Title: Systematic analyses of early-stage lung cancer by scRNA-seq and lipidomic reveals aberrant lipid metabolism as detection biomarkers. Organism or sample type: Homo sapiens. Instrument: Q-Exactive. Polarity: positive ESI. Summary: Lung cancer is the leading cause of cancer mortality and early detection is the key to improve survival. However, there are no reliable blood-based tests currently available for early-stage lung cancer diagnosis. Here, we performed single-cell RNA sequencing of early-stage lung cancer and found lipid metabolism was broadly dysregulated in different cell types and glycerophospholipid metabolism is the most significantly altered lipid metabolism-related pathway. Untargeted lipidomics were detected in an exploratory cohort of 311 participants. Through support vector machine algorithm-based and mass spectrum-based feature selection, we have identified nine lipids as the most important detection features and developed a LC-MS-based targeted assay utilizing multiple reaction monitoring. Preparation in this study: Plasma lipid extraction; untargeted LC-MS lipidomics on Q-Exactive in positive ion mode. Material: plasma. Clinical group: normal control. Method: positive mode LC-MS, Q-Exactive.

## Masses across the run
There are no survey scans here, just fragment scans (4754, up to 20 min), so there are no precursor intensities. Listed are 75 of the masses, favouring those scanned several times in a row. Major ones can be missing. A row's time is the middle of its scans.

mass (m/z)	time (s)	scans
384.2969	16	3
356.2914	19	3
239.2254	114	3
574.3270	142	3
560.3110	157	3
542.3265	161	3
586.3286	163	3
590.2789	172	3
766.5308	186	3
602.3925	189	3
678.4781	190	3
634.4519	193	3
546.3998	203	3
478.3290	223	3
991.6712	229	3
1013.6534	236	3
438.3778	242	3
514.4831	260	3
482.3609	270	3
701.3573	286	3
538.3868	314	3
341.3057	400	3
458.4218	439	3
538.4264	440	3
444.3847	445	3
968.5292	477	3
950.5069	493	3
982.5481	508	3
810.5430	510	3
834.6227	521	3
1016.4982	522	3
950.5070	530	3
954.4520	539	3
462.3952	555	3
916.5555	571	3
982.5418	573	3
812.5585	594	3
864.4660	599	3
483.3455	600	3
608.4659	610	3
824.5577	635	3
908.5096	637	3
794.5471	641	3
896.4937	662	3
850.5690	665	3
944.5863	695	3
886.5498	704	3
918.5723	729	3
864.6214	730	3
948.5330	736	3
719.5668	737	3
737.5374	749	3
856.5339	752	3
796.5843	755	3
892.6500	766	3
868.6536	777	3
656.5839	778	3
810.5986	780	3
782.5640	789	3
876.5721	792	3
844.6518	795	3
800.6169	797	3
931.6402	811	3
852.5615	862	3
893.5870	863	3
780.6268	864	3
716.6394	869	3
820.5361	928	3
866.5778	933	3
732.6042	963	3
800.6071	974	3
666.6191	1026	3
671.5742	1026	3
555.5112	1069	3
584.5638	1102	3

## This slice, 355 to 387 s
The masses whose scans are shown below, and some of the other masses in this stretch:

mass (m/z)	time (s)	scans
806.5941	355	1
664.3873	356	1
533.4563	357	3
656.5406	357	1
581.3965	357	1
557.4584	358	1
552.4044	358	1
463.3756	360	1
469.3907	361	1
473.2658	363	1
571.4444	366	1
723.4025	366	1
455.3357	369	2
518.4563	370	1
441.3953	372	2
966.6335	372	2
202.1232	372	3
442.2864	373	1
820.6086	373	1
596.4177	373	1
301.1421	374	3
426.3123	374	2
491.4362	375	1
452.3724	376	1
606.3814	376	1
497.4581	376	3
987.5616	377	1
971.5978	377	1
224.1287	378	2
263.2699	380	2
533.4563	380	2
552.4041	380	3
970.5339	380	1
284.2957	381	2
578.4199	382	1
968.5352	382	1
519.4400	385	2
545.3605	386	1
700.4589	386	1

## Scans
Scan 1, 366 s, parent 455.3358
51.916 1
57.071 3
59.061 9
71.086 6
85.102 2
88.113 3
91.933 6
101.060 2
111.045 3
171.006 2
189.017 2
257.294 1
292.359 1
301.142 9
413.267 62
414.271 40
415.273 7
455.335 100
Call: Best ion formula, uncertain: C24H48NaO6+. This ion alone may not settle the call. Some main peaks are unassigned, so the spectrum may be mixed.

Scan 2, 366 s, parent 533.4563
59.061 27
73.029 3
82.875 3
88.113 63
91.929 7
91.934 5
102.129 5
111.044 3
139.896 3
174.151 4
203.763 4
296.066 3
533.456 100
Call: Ion formula C32H62NaO4+; adduct and structure open. This ion alone may not settle the call.

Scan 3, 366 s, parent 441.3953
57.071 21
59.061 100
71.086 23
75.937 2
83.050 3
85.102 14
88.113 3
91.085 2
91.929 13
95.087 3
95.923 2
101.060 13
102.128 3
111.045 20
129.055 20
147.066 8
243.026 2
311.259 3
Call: Likely formula C27H52O4 ([M+H]+, ion C27H53O4+). Some main peaks are unassigned, so the spectrum may be mixed.

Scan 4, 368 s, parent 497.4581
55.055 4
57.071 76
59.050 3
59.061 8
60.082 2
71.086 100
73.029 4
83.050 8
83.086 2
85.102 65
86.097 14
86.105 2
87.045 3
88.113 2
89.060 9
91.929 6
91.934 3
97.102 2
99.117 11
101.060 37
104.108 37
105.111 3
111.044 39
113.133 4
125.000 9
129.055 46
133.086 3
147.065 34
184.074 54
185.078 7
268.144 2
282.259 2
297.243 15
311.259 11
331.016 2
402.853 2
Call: Fragments with one fitting formula: 104.108 C5H14NO+, 99.117 C7H15+, 89.060 C4H9O2+, 86.097 C5H12N+, 85.102 C6H13+, 71.086 C5H11+, 59.061 C2H7N2+, 57.071 C4H9+. Possible markers: 104.108 (choline). No confident formula. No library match.

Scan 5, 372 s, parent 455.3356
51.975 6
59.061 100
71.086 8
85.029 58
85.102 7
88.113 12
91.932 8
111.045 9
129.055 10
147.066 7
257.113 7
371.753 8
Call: Ion formula C24H48NaO6+; adduct and structure open. This ion alone may not settle the call. Some main peaks are unassigned, so the spectrum may be mixed.

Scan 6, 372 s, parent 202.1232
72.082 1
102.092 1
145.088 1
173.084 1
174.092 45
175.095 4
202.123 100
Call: Tentatively 6-ethoxy-2,4-dimethylquinoline, CCOc1ccc2nc(C)cc(C)c2c1 (C13H15NO, [M+H]+). Estimated probability 0.67.
Peaks:
  202.123 = C13H16NO+ (precursor)
  174.092 = C11H12NO+
Chance of each structure for C13H15NO [M+H]+:
  67% 6-ethoxy-2,4-dimethylquinoline, CCOc1ccc2nc(C)cc(C)c2c1
  33% something else

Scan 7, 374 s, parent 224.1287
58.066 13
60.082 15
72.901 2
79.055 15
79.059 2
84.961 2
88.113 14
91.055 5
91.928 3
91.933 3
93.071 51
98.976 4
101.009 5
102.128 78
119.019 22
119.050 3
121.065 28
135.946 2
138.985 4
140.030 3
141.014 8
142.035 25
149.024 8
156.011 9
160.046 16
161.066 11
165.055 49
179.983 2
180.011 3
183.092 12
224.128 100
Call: Ion formula C12H18NO3+; adduct and structure open.

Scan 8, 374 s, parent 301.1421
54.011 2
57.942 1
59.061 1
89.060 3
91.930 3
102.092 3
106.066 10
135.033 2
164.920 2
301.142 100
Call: Fragments with one fitting formula: 106.066 C7H8N+, 89.060 C4H9O2+, 59.061 C2H7N2+. Possible markers: 89.060 (polyethylene glycol unit). No confident formula. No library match.

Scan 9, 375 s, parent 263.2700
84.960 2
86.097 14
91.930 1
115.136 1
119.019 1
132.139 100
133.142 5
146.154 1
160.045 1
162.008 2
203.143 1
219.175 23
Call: Best ion formula, uncertain: C14H35N2O2+. Estimated probability 0.78.
Peaks:
  132.139 = C7H18NO+
  86.097 = C5H12N+

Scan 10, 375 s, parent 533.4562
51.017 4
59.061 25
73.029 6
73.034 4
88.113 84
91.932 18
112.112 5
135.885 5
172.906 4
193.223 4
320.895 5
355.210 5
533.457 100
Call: Ion formula C32H62NaO4+; adduct and structure open. This ion alone may not settle the call. Some main peaks are unassigned, so the spectrum may be mixed.

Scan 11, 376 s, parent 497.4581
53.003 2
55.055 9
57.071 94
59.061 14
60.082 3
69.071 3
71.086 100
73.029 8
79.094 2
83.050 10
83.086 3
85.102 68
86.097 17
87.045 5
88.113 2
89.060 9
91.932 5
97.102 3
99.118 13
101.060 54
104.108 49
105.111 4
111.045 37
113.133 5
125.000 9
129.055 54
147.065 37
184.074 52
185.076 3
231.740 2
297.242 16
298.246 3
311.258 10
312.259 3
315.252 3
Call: Fragments with one fitting formula: 113.133 C8H17+, 104.108 C5H14NO+, 99.118 C7H15+, 89.060 C4H9O2+, 86.097 C5H12N+, 85.102 C6H13+, 73.029 C3H5O2+, 71.086 C5H11+, 59.061 C2H7N2+, 57.071 C4H9+, 55.055 C4H7+. Possible markers: 104.108 (choline). No confident formula. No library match.

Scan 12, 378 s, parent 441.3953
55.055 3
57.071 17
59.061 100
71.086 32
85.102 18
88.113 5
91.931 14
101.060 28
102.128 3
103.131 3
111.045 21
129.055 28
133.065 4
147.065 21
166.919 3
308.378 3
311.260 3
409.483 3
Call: Likely formula C27H52O4 ([M+H]+, ion C27H53O4+). Estimated probability 0.89. Likely class: Fatty Acyls.
Peaks:
  147.065 = C6H11O4+
  129.055 = C6H9O3+
  111.045 = C6H7O2+
  101.060 = C5H9O2+
  85.102 = C6H13+
  71.086 = C5H11+
  57.071 = C4H9+
Chance of each structure for C27H52O4 [M+H]+:
  14% CCCCCCCCCCCCCOC(=O)CCCCC(=O)OCCCCCCCC (in silico)
  86% something else

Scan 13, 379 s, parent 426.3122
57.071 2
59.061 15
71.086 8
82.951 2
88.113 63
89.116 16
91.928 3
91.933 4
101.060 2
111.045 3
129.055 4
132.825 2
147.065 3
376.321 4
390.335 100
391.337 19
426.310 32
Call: Fragments with one fitting formula: 88.113 C5H14N+, 71.086 C5H11+, 59.061 C2H7N2+. No confident formula. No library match.

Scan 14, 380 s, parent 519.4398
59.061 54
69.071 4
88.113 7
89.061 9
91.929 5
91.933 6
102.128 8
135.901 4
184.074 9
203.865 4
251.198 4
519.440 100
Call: Ion formula C31H60NaO4+; adduct and structure open. This ion alone may not settle the call.

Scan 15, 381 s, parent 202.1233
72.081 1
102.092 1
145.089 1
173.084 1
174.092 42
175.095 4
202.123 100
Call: Tentatively 6-ethoxy-2,4-dimethylquinoline, CCOc1ccc2nc(C)cc(C)c2c1 (C13H15NO, [M+H]+). Estimated probability 0.66.
Peaks:
  202.123 = C13H16NO+ (precursor)
  174.092 = C11H12NO+
Chance of each structure for C13H15NO [M+H]+:
  66% 6-ethoxy-2,4-dimethylquinoline, CCOc1ccc2nc(C)cc(C)c2c1
  34% something else

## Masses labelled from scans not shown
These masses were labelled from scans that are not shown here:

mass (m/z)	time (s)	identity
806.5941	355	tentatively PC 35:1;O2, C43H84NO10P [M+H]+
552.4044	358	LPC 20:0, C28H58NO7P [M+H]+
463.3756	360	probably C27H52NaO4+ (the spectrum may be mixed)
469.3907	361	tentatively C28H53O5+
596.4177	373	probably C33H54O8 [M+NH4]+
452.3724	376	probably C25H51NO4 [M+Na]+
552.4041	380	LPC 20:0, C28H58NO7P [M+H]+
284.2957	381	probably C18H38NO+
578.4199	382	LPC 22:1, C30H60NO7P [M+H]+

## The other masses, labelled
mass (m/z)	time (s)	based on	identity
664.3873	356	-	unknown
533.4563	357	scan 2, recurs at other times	probably C32H62NaO4+ (perhaps background, or a peak's tail)
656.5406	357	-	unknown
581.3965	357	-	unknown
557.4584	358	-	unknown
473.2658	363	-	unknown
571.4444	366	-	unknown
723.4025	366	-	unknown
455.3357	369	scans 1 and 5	tentatively C24H48NaO6+ (the spectrum may be mixed)
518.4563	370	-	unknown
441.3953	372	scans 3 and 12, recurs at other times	probably C27H52O4 [M+H]+ (the spectrum may be mixed) (perhaps background, or a peak's tail)
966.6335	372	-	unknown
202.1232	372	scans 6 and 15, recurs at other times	tentatively 6-ethoxy-2,4-dimethylquinoline, C13H15NO [M+H]+ (perhaps background, or a peak's tail)
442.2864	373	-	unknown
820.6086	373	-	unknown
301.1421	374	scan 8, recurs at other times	unknown (perhaps background, or a peak's tail)
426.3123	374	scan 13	unknown
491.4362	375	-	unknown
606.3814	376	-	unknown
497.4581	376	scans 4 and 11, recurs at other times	unknown (perhaps background, or a peak's tail)
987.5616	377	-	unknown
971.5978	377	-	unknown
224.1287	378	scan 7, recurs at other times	probably C12H18NO3+ (perhaps background, or a peak's tail)
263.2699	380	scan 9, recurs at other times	tentatively C14H35N2O2+ (perhaps background, or a peak's tail)
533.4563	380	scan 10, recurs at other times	probably C32H62NaO4+ (the spectrum may be mixed) (perhaps background, or a peak's tail)
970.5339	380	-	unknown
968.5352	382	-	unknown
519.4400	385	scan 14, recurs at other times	probably C31H60NaO4+ (perhaps background, or a peak's tail)
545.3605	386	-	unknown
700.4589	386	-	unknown